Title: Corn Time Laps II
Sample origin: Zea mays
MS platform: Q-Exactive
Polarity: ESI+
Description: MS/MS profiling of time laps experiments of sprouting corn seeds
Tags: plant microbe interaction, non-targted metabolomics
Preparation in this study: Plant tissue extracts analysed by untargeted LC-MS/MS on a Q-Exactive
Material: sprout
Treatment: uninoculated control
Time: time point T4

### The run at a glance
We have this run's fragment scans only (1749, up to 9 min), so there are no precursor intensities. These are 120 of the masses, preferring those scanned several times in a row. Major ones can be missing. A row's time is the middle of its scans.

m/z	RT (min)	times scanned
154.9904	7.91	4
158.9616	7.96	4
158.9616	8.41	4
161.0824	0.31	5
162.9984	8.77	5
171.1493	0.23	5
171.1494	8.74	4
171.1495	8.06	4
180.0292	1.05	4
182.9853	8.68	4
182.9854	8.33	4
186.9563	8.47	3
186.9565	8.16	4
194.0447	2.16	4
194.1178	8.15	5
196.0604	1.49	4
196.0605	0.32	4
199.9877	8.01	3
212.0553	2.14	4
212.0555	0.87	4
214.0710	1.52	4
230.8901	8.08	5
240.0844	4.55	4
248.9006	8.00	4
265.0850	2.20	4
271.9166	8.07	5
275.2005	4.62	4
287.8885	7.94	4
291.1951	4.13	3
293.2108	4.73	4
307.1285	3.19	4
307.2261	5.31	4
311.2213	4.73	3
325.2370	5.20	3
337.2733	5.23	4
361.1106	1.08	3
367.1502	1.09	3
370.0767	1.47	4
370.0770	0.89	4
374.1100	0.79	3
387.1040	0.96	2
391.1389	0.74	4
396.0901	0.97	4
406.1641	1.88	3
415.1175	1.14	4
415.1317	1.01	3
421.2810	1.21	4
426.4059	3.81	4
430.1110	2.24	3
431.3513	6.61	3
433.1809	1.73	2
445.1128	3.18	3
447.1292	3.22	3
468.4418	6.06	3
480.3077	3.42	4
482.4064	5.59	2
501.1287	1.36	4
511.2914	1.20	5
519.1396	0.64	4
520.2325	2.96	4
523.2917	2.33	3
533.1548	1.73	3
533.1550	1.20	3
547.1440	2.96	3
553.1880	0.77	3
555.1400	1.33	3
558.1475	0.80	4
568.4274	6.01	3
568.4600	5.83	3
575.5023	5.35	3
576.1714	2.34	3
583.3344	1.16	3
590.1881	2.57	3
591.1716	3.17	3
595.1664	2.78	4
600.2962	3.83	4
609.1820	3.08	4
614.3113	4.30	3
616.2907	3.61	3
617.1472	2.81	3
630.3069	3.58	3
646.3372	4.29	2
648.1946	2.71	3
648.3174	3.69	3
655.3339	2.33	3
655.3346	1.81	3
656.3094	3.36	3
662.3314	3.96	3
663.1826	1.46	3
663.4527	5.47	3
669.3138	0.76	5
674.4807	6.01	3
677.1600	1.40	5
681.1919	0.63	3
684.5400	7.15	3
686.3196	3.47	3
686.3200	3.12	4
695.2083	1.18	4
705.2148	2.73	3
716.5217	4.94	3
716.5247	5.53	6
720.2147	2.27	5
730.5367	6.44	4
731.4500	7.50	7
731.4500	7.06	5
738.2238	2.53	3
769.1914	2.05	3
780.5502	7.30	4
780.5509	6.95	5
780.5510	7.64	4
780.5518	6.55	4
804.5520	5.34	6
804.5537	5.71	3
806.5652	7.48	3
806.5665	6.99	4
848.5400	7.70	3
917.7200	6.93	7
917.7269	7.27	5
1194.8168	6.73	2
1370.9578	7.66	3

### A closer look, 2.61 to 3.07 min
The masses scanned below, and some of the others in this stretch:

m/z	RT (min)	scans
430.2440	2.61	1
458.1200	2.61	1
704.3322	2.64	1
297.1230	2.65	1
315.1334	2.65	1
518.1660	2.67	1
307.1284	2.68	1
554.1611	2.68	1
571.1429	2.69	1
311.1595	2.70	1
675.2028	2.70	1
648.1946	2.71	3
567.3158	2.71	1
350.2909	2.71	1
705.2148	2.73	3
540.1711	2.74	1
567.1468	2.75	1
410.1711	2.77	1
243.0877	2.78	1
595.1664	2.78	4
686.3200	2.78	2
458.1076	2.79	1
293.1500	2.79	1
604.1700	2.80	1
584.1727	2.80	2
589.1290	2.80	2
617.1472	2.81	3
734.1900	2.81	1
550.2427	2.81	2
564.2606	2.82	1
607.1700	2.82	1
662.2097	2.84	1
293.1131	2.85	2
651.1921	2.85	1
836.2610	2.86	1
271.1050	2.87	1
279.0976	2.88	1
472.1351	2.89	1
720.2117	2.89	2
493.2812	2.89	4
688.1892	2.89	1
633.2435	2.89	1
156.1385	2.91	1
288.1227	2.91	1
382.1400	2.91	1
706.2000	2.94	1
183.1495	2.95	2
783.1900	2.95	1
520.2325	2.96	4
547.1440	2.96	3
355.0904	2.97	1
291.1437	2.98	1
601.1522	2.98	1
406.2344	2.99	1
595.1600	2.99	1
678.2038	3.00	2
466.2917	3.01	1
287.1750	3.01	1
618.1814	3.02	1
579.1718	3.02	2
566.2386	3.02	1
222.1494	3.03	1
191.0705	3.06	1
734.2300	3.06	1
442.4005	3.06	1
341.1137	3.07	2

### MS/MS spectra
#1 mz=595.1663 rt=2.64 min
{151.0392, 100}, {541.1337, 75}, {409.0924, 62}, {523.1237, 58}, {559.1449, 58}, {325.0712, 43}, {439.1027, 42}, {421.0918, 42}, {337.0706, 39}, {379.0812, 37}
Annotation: Composition C27H31O15+; not identified further. (p = 1.00).
Peak assignments:
559.1449 = C27H27O13+ (loss of 2 H2O)
541.1337 = C27H25O12+ (loss of 3 H2O)
523.1237 = C27H23O11+
337.0706 = C19H13O6+
325.0712 = C18H13O6+
151.0392 = C8H7O3+

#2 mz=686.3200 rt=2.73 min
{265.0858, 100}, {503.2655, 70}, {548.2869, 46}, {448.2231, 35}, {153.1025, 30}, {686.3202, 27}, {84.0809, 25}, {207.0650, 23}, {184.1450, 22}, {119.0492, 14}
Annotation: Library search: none. No confident formula. Low-mass fragments fit 153.1025 C8H13N2O+, 84.0809 C5H10N+. Possible markers: 84.0809 (lysine or pipecolate immonium).

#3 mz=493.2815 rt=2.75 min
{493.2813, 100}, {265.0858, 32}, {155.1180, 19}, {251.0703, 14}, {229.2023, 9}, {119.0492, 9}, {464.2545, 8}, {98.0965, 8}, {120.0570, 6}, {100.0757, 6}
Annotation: [M+H]+ of C28H36N4O4; a weak lead is O=C1C2c3cc(ccc3OC2c2ccc(O)cc2)C2CC(O)=NCCCN1CCCCNCCCN2 or something close to it. (p = 0.52).
Peak assignments:
493.2813 = C28H37N4O4+ (precursor)
464.2545 = C27H34N3O4+ (loss of CH3N)
265.0858 = C17H13O3+
251.0703 = C16H11O3+
229.2023 = C11H25N4O+
155.1180 = C8H15N2O+
120.0570 = C8H8O+•
119.0492 = C8H7O+
100.0757 = C5H10NO+
98.0965 = C6H12N+
Chance of each structure for C28H36N4O4 [M+H]+:
O=C1C2c3cc(ccc3OC2c2ccc(O)cc2)C2CC(O)=NCCCN1CCCCNCCCN2, p=35%
O=C1CC2NCCCNCCCCN(CCCN1)C(=O)C=Cc1ccc(O)c(c1)Oc1ccc2cc1, p=12%
O=C1CC2NCCCNCCCCN(CCCN1)C(=O)C1c3c(cccc32)OC1c1ccc(O)cc1, p=11%
O=C1CC2NCCCCNCCCN(CCCN1)C(=O)C1c3cc2ccc3OC1c1ccc(O)cc1, p=6%
not listed, p=36%

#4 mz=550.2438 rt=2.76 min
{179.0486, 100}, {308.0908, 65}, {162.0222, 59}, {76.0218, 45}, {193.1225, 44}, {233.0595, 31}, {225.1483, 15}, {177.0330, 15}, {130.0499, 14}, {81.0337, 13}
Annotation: C23H40N3O10S+; most likely C23H39N3O10S as [M+H]+. No structure assigned. (p = 0.96). Likely class: Carboxylic acids and derivatives.
Peak assignments:
308.0908 = C10H18N3O6S+
225.1483 = C13H21O3+
193.1225 = C12H17O2+
162.0222 = C5H8NO3S+
130.0499 = C5H8NO3+
81.0337 = C5H5O+
76.0218 = C2H6NS+

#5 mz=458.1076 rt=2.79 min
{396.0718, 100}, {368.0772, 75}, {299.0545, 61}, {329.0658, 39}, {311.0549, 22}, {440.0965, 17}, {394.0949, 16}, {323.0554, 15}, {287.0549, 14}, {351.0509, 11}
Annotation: Best ion formula, uncertain: C22H20NO10+. (p = 0.81).
Peak assignments:
440.0965 = C22H18NO9+ (loss of H2O)
396.0718 = C20H14NO8+ (loss of C2H6O2)
368.0772 = C19H14NO7+ (loss of C3H6O3)
351.0509 = C19H11O7+
329.0658 = C17H13O7+
323.0554 = C18H11O6+
311.0549 = C17H11O6+
299.0545 = C16H11O6+
287.0549 = C15H11O6+

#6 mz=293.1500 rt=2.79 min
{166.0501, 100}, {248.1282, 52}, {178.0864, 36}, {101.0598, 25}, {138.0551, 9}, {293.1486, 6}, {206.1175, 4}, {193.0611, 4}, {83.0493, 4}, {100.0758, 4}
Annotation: C15H21N2O4+; most likely C15H20N2O4 as [M+H]+. No structure assigned. (p = 0.85).
Peak assignments:
293.1486 = C15H21N2O4+ (precursor)
248.1282 = C14H18NO3+ (loss of CH3NO)
206.1175 = C12H16NO2+ (loss of C3H5NO2)
193.0611 = C9H9N2O3+
178.0864 = C10H12NO2+
166.0501 = C8H8NO3+
138.0551 = C7H8NO2+
101.0598 = C5H9O2+
83.0493 = C5H7O+
Chance of each structure for C15H20N2O4 [M+H]+:
Bripiodionen, CC(C)C1OC(=C2C(=O)C(CC(N)=O)N=C2O)C=CC1C, p=39%
Epiderstatin, CC1CC(C)C(O)=NC1=CC(=O)CC1CC(=O)N=C(O)C1, p=3%
not listed, p=58%

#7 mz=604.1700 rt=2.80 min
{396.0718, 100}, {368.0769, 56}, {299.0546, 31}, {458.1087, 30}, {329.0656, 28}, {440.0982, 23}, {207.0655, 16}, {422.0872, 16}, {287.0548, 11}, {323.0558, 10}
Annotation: C28H30NO14+; most likely C28H29NO14 as [M+H]+. No structure assigned. (p = 0.87).
Peak assignments:
458.1087 = C22H20NO10+
440.0982 = C22H18NO9+
422.0872 = C22H16NO8+
396.0718 = C20H14NO8+
368.0769 = C19H14NO7+
329.0656 = C17H13O7+
323.0558 = C18H11O6+
299.0546 = C16H11O6+
287.0548 = C15H11O6+
207.0655 = C11H11O4+

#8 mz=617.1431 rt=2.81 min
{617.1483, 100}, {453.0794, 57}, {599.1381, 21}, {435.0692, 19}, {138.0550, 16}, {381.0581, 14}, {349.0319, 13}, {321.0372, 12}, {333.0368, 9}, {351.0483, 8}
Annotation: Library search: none. No confident formula. Low-mass fragments fit 138.0550 C7H8NO2+.

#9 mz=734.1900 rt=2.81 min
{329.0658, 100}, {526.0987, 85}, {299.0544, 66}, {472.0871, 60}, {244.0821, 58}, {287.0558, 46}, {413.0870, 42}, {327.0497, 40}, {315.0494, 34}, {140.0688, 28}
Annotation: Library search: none. Ranked ion formulas (unconfirmed): C37H36NO13S+ 0.15; C33H36NO18+ 0.11.

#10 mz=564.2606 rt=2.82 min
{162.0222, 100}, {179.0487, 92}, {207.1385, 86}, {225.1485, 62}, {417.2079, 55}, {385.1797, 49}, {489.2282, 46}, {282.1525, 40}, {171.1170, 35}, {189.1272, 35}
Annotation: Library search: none. No confident formula. Precursor loses C2H5NO2 to 489.2282. Low-mass fragments fit 171.1170 C13H15+.

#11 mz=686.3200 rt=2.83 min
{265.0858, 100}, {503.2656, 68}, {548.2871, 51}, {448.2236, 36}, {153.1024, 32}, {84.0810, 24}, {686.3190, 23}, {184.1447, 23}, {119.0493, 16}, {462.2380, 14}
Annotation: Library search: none. No confident formula. Low-mass fragments fit 153.1024 C8H13N2O+, 84.0810 C5H10N+. Possible markers: 84.0810 (lysine or pipecolate immonium).

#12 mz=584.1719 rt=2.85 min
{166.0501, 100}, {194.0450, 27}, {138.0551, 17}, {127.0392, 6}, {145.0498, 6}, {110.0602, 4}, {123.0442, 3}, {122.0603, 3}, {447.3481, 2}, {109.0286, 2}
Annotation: Best ion formula, uncertain: C24H30N3O14+. (p = 0.50).
Peak assignments:
194.0450 = C9H8NO4+
166.0501 = C8H8NO3+
145.0498 = C6H9O4+
138.0551 = C7H8NO2+
127.0392 = C6H7O3+
110.0602 = C6H8NO+

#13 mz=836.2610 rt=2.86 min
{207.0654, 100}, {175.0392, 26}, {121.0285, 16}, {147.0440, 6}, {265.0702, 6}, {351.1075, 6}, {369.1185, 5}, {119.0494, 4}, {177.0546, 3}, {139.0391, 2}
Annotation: C38H46NO20+; most likely C38H42O20 as [M+NH4]+. No structure assigned. (p = 0.94).
Peak assignments:
369.1185 = C17H21O9+
351.1075 = C17H19O8+
265.0702 = C13H13O6+
207.0654 = C11H11O4+
175.0392 = C10H7O3+
147.0440 = C9H7O2+
121.0285 = C7H5O2+
119.0494 = C8H7O+
Chance of each structure for C38H42O20 [M+NH4]+:
COc1cc(C=CC(=O)OCC2OC(OCC3OC(OC4=Cc5c(O)cc(O)cc5OC4c4ccc(O)c(O)c4)C(O)C(O)C3O)C(O)C(O)C2O)cc(OC)c1O, p=7%
COc1cc(C=CC(=O)OC2C(COC3OC(CO)C(O)C(O)C3O)OC(OC3=Cc4c(O)cc(O)cc4OC3c3ccc(O)c(O)c3)C(O)C2O)cc(OC)c1O, p=5%
not listed, p=88%

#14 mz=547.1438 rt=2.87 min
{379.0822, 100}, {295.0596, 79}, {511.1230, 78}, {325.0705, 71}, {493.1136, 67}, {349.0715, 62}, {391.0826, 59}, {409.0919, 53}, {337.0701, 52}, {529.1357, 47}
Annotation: Composition C26H27O13+; not identified further. (p = 1.00).
Peak assignments:
529.1357 = C26H25O12+ (loss of H2O)
511.1230 = C26H23O11+ (loss of 2 H2O)
493.1136 = C26H21O10+ (loss of 3 H2O)
409.0919 = C22H17O8+
379.0822 = C21H15O7+
349.0715 = C20H13O6+
337.0701 = C19H13O6+
325.0705 = C18H13O6+
295.0596 = C17H11O5+

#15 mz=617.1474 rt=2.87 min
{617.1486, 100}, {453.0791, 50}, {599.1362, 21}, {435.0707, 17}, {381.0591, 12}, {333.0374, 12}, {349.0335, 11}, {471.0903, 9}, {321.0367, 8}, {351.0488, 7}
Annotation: Likely 2''-O-rhamnosylisoorietin, CC1OC(OC2C(c3c(O)cc4oc(-c5ccc(O)c(O)c5)cc(=O)c4c3O)OC(CO)C(O)C2O)C(O)C(O)C1O or a close isomer (C27H30O15, [M+Na]+). (p = 0.81).
Peak assignments:
617.1486 = C27H30NaO15+ (precursor)
599.1362 = C27H28NaO14+ (loss of H2O)
471.0903 = C21H20NaO11+
453.0791 = C21H18NaO10+
435.0707 = C21H16NaO9+
349.0335 = C17H10NaO7+
333.0374 = C17H10NaO6+
321.0367 = C16H10NaO6+
Chance of each structure for C27H30O15 [M+Na]+:
2''-O-rhamnosylisoorietin, CC1OC(OC2C(c3c(O)cc4oc(-c5ccc(O)c(O)c5)cc(=O)c4c3O)OC(CO)C(O)C2O)C(O)C(O)C1O, p=31%
Orientin 2''-O-rhamnoside, CC1OC(OC2C(c3c(O)cc(O)c4c(=O)cc(-c5ccc(O)c(O)c5)oc34)OC(CO)C(O)C2O)C(O)C(O)C1O, p=4%
not listed, p=65%

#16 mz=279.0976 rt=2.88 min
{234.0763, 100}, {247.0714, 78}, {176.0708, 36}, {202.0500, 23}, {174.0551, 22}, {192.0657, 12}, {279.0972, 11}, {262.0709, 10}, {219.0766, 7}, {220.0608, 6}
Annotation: Composition C13H15N2O5+; not identified further. (p = 0.95).
Peak assignments:
279.0972 = C13H15N2O5+ (precursor)
262.0709 = C13H12NO5+ (loss of NH3)
247.0714 = C12H11N2O4+ (loss of CH4O)
234.0763 = C12H12NO4+ (loss of CH3NO)
220.0608 = C11H10NO4+ (loss of C2H5NO)
219.0766 = C11H11N2O3+ (loss of C2H4O2)
202.0500 = C11H8NO3+ (loss of C2H7NO2)
192.0657 = C10H10NO3+ (loss of C3H5NO2)
176.0708 = C10H10NO2+
174.0551 = C10H8NO2+

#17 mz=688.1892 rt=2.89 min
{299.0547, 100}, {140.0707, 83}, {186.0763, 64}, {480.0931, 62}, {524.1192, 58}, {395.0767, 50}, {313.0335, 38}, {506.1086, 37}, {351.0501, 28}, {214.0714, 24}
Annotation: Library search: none. Ranked ion formulas (unconfirmed): C32H34NO16+ 0.42. Low-mass fragments fit 140.0707 C7H10NO2+.

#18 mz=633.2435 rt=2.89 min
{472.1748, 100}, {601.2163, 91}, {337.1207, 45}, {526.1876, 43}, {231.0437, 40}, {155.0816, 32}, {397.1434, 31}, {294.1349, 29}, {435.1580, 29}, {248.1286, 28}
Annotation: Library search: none. Ranked ion formulas (unconfirmed): C26H41N4O12S+ 0.13. Precursor loses CH4O to 601.2163. Low-mass fragments fit 155.0816 C7H11N2O2+.

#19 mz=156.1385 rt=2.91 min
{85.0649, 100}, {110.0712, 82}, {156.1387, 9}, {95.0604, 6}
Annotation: Composition C9H18NO+; not identified further. (p = 0.97).
Peak assignments:
156.1387 = C9H18NO+ (precursor)
85.0649 = C5H9O+ (loss of C4H9N)

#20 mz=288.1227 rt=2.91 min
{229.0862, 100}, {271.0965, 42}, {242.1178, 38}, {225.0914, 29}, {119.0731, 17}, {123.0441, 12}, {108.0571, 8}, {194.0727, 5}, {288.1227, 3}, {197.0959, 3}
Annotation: Composition C16H18NO4+; not identified further. (p = 1.00).
Peak assignments:
288.1227 = C16H18NO4+ (precursor)
271.0965 = C16H15O4+ (loss of NH3)
242.1178 = C15H16NO2+ (loss of CH2O2)
229.0862 = C14H13O3+ (loss of C2H5NO)
225.0914 = C15H13O2+ (loss of CH5NO2)
123.0441 = C7H7O2+
119.0731 = C8H9N+•

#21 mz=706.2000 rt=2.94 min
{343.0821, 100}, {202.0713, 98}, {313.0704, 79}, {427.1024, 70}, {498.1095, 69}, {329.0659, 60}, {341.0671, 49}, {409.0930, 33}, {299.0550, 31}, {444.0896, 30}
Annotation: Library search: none. No confident formula.

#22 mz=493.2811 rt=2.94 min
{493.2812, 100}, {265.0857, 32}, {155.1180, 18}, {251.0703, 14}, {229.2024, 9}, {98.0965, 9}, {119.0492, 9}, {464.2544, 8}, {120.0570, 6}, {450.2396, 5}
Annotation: [M+H]+ of C28H36N4O4; a weak lead is O=C1C2c3cc(ccc3OC2c2ccc(O)cc2)C2CC(O)=NCCCN1CCCCNCCCN2 or something close to it. (p = 0.52).
Peak assignments:
493.2812 = C28H37N4O4+ (precursor)
464.2544 = C27H34N3O4+ (loss of CH3N)
450.2396 = C26H32N3O4+ (loss of C2H5N)
265.0857 = C17H13O3+
251.0703 = C16H11O3+
229.2024 = C11H25N4O+
155.1180 = C8H15N2O+
120.0570 = C8H8O+•
119.0492 = C8H7O+
98.0965 = C6H12N+
Chance of each structure for C28H36N4O4 [M+H]+:
O=C1C2c3cc(ccc3OC2c2ccc(O)cc2)C2CC(O)=NCCCN1CCCCNCCCN2, p=35%
O=C1CC2NCCCNCCCCN(CCCN1)C(=O)C=Cc1ccc(O)c(c1)Oc1ccc2cc1, p=12%
O=C1CC2NCCCNCCCCN(CCCN1)C(=O)C1c3c(cccc32)OC1c1ccc(O)cc1, p=11%
O=C1CC2NCCCCNCCCN(CCCN1)C(=O)C1c3cc2ccc3OC1c1ccc(O)cc1, p=6%
not listed, p=36%

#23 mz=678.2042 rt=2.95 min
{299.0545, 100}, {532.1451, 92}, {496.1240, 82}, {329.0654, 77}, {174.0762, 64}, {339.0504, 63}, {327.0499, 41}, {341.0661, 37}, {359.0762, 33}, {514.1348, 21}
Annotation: C31H36NO16+; most likely C31H35NO16 as [M+H]+. No structure assigned. (p = 0.91).
Peak assignments:
532.1451 = C25H26NO12+
514.1348 = C25H24NO11+
496.1240 = C25H22NO10+
359.0762 = C18H15O8+
341.0661 = C18H13O7+
339.0504 = C18H11O7+
329.0654 = C17H13O7+
327.0499 = C17H11O7+
299.0545 = C16H11O6+
174.0762 = C7H12NO4+

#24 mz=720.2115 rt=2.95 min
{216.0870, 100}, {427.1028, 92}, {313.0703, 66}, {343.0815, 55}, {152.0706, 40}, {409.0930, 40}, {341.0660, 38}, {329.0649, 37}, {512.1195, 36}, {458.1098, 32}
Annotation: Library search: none. Ranked ion formulas (unconfirmed): C33H38NO17+ 0.29. Low-mass fragments fit 152.0706 C8H10NO2+.

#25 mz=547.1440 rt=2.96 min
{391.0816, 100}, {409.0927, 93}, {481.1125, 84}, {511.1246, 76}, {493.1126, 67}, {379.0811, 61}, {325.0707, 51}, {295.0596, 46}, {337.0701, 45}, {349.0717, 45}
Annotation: C26H27O13+; most likely C26H26O13 as [M+H]+. No structure assigned. (p = 0.90).
Peak assignments:
511.1246 = C26H23O11+ (loss of 2 H2O)
493.1126 = C26H21O10+ (loss of 3 H2O)
481.1125 = C25H21O10+
409.0927 = C22H17O8+
379.0811 = C21H15O7+
349.0717 = C20H13O6+
337.0701 = C19H13O6+
325.0707 = C18H13O6+
295.0596 = C17H11O5+
Chance of each structure for C26H28O14 [M+H-H2O]+:
Schaftoside, O=c1cc(-c2ccc(O)cc2)oc2c(C3OCC(O)C(O)C3O)c(O)c(C3OC(CO)C(O)C(O)C3O)c(O)c12, p=9%
Isoschaftoside, O=c1cc(-c2ccc(O)cc2)oc2c(C3OC(CO)C(O)C(O)C3O)c(O)c(C3OCC(O)C(O)C3O)c(O)c12, p=4%
not listed, p=87%

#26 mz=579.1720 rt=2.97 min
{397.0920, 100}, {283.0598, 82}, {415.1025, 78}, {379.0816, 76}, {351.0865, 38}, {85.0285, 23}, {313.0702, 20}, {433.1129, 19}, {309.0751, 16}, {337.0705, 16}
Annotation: [M+H]+ of C27H30O14; a weak lead is isovitexin 2''-O-rhamnoside, CC1OC(OC2C(c3c(O)cc4oc(-c5ccc(O)cc5)cc(=O)c4c3O)OC(CO)C(O)C2O)C(O)C(O)C1O or something close to it. (p = 0.69).
Peak assignments:
433.1129 = C21H21O10+
415.1025 = C21H19O9+
397.0920 = C21H17O8+
351.0865 = C20H15O6+
337.0705 = C19H13O6+
313.0702 = C17H13O6+
309.0751 = C18H13O5+
283.0598 = C16H11O5+
85.0285 = C4H5O2+

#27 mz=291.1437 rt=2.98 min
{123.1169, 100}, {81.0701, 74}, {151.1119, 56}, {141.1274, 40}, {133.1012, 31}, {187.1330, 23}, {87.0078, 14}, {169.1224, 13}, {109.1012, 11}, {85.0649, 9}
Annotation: C13H23O7+; most likely C13H22O7 as [M+H]+. No structure assigned. (p = 0.99).
Peak assignments:
187.1330 = C10H19O3+
169.1224 = C10H17O2+
151.1119 = C10H15O+
141.1274 = C9H17O+
133.1012 = C10H13+
123.1169 = C9H15+
109.1012 = C8H13+
87.0078 = C3H3O3+
85.0649 = C5H9O+
81.0701 = C6H9+

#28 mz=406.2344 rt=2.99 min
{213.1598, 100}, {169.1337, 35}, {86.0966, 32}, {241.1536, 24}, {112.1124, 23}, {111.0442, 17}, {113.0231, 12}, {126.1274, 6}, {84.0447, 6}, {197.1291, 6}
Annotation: C21H32N3O5+; most likely C21H31N3O5 as [M+H]+. No structure assigned. (p = 0.93).
Peak assignments:
241.1536 = C12H21N2O3+
213.1598 = C11H21N2O2+
197.1291 = C10H17N2O2+
169.1337 = C9H17N2O+
126.1274 = C8H16N+
113.0231 = C5H5O3+
112.1124 = C7H14N+
111.0442 = C6H7O2+
86.0966 = C5H12N+
84.0447 = C4H6NO+

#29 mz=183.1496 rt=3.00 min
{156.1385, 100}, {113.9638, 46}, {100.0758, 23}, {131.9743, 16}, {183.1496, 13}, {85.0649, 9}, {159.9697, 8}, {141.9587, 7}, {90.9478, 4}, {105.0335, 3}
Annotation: C10H19N2O+; most likely C10H18N2O as [M+H]+. No structure assigned. (p = 0.94).
Peak assignments:
183.1496 = C10H19N2O+ (precursor)
156.1385 = C9H18NO+ (loss of HCN)
100.0758 = C5H10NO+ (loss of C5H9N)
85.0649 = C5H9O+ (loss of C5H10N2)

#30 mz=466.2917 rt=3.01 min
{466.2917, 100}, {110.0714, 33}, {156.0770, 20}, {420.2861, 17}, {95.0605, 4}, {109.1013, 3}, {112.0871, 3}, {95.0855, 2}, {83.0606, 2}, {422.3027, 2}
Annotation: Best ion formula, uncertain: C24H40N3O6+. (p = 0.64).
Peak assignments:
466.2917 = C24H40N3O6+ (precursor)
422.3027 = C23H40N3O4+ (loss of CO2)
420.2861 = C23H38N3O4+ (loss of CH2O2)
156.0770 = C6H10N3O2+
112.0871 = C5H10N3+
110.0714 = C5H8N3+
109.1013 = C8H13+
95.0855 = C7H11+
95.0605 = C5H7N2+
83.0606 = C4H7N2+

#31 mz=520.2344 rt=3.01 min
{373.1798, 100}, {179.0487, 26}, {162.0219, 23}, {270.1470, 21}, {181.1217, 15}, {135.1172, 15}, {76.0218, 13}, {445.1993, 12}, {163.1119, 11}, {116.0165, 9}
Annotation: C22H38N3O9S+; most likely C22H37N3O9S as [M+H]+. No structure assigned. (p = 0.87).
Peak assignments:
445.1993 = C20H33N2O7S+ (loss of C2H5NO2)
373.1798 = C17H29N2O5S+
270.1470 = C9H24N3O4S+
181.1217 = C11H17O2+
163.1119 = C11H15O+
162.0219 = C5H8NO3S+
135.1172 = C10H15+
116.0165 = C4H6NOS+
76.0218 = C2H6NS+

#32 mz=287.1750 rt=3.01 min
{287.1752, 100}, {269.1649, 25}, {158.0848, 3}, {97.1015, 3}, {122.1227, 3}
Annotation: C17H23N2O2+; most likely C17H22N2O2 as [M+H]+. No structure assigned. (p = 0.82).
Peak assignments:
287.1752 = C17H23N2O2+ (precursor)
269.1649 = C17H21N2O+ (loss of H2O)
158.0848 = C10H10N2+•
97.1015 = C7H13+

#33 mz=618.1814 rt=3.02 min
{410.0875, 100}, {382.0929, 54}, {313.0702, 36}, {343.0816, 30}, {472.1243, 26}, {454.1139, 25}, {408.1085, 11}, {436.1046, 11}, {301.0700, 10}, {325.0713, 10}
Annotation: C29H32NO14+; most likely C29H31NO14 as [M+H]+. No structure assigned. (p = 0.84).
Peak assignments:
472.1243 = C23H22NO10+
454.1139 = C23H20NO9+
436.1046 = C23H18NO8+
410.0875 = C21H16NO8+
408.1085 = C22H18NO7+
382.0929 = C20H16NO7+
343.0816 = C18H15O7+
325.0713 = C18H13O6+
313.0702 = C17H13O6+
301.0700 = C16H13O6+

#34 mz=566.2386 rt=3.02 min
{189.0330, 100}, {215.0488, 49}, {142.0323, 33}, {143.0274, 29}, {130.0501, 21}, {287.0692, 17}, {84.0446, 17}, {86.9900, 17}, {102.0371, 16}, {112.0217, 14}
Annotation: Best ion formula, uncertain: C23H40N3O11S+. (p = 0.56).
Peak assignments:
143.0274 = C5H7N2OS+
142.0323 = C6H8NOS+
130.0501 = C5H8NO3+
112.0217 = C5H6NS+
102.0371 = C4H8NS+
86.9900 = C3H3OS+
84.0446 = C4H6NO+

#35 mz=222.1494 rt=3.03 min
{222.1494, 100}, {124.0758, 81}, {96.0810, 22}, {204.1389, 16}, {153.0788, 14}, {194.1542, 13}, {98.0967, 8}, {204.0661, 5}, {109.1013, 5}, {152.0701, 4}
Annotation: Composition C13H20NO2+; not identified further. (p = 0.98).
Peak assignments:
222.1494 = C13H20NO2+ (precursor)
204.1389 = C13H18NO+ (loss of H2O)
194.1542 = C12H20NO+ (loss of CO)
153.0788 = C8H11NO2+•
152.0701 = C8H10NO2+ (loss of C5H10)
124.0758 = C7H10NO+ (loss of C6H10O)
109.1013 = C8H13+
98.0967 = C6H12N+
96.0810 = C6H10N+

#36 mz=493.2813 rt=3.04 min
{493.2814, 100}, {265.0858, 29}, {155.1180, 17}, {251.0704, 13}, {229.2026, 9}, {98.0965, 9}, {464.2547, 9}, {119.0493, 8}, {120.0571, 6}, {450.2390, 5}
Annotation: [M+H]+ of C28H36N4O4; a weak lead is O=C1C2c3cc(ccc3OC2c2ccc(O)cc2)C2CC(O)=NCCCN1CCCCNCCCN2 or something close to it. (p = 0.52).
Peak assignments:
493.2814 = C28H37N4O4+ (precursor)
464.2547 = C27H34N3O4+ (loss of CH3N)
450.2390 = C26H32N3O4+ (loss of C2H5N)
265.0858 = C17H13O3+
251.0704 = C16H11O3+
229.2026 = C11H25N4O+
155.1180 = C8H15N2O+
120.0571 = C8H8O+•
119.0493 = C8H7O+
98.0965 = C6H12N+
Chance of each structure for C28H36N4O4 [M+H]+:
O=C1C2c3cc(ccc3OC2c2ccc(O)cc2)C2CC(O)=NCCCN1CCCCNCCCN2, p=35%
O=C1CC2NCCCNCCCCN(CCCN1)C(=O)C=Cc1ccc(O)c(c1)Oc1ccc2cc1, p=12%
O=C1CC2NCCCNCCCCN(CCCN1)C(=O)C1c3c(cccc32)OC1c1ccc(O)cc1, p=11%
O=C1CC2NCCCCNCCCN(CCCN1)C(=O)C1c3cc2ccc3OC1c1ccc(O)cc1, p=6%
not listed, p=36%

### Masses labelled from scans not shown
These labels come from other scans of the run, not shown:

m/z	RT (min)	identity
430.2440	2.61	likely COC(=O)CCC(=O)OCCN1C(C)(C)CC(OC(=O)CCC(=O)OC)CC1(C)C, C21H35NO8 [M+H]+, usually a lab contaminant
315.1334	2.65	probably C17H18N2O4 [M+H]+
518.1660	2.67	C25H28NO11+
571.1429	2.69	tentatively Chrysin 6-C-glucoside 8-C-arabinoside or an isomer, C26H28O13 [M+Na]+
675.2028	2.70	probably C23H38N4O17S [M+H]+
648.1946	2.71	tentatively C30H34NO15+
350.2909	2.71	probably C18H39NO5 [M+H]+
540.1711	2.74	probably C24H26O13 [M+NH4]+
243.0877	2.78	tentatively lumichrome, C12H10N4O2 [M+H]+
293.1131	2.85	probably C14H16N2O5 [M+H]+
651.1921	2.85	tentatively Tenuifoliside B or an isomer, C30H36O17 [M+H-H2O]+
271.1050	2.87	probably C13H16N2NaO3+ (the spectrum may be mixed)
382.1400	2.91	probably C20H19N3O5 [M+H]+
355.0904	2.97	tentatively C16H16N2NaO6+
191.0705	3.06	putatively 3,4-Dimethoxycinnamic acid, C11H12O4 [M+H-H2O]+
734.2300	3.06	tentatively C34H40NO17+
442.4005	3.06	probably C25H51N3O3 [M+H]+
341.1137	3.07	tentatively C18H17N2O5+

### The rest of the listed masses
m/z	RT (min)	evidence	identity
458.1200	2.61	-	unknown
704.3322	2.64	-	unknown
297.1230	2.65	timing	probably [M+H-H2O]+ of the molecule that gives 315.1334 (C17H18N2O4)
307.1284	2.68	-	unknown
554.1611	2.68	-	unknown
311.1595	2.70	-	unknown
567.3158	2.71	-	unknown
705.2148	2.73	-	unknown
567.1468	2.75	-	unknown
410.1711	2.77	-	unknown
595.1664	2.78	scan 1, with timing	probably [M+H]+ of the molecule that gives 617.1472 (likely 2''-O-rhamnosylisoorietin or an isomer)
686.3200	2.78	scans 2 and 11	unknown
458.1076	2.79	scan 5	tentatively C22H20NO10+
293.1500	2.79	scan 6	probably C15H20N2O4 [M+H]+
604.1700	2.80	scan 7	probably C28H29NO14 [M+H]+
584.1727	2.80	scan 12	tentatively C24H30N3O14+
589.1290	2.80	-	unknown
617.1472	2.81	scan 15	likely 2''-O-rhamnosylisoorietin or an isomer, C27H30O15 [M+Na]+
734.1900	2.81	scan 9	unknown
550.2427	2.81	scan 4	probably C23H39N3O10S [M+H]+
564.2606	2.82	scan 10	unknown
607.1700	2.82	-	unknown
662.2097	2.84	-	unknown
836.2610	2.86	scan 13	probably C38H42O20 [M+NH4]+
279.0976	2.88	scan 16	C13H15N2O5+
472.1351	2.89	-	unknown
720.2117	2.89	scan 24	unknown
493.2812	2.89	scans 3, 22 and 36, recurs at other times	tentatively O=C1C2c3cc(ccc3OC2c2ccc(O)cc2)C2CC(O)=NCCCN1CCCCNCCCN2 or an isomer, C28H36N4O4 [M+H]+ (perhaps background, or a peak's tail)
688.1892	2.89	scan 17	unknown
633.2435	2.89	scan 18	unknown
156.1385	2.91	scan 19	C9H18NO+
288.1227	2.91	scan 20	C16H18NO4+
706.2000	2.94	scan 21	unknown
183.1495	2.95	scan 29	probably C10H18N2O [M+H]+
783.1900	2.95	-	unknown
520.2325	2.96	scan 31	probably C22H37N3O9S [M+H]+
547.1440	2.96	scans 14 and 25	probably C26H26O13 [M+H]+
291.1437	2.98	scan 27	probably C13H22O7 [M+H]+
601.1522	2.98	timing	probably [M+Na]+ of the molecule that gives 579.1718 (tentatively isovitexin 2''-O-rhamnoside or an isomer)
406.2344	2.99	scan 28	probably C21H31N3O5 [M+H]+
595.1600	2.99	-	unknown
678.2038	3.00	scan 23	probably C31H35NO16 [M+H]+
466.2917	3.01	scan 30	tentatively C24H40N3O6+
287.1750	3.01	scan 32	probably C17H22N2O2 [M+H]+
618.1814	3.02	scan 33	probably C29H31NO14 [M+H]+
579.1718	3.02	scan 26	tentatively isovitexin 2''-O-rhamnoside or an isomer, C27H30O14 [M+H]+
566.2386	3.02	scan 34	tentatively C23H40N3O11S+
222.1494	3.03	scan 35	C13H20NO2+

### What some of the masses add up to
- At 2.65 min, 2 masses probably come from one molecule, C17H18N2O4: 315.1334 [M+H]+ and 297.1230 [M+H-H2O]+.
- At 2.81 min, 2 masses probably come from one molecule, likely 2''-O-rhamnosylisoorietin or an isomer (C27H30O15): 617.1472 [M+Na]+ and 595.1664 [M+H]+.
- At 3.02 min, 2 masses probably come from one molecule, tentatively isovitexin 2''-O-rhamnoside or an isomer (C27H30O14): 579.1718 [M+H]+ and 601.1522 [M+Na]+.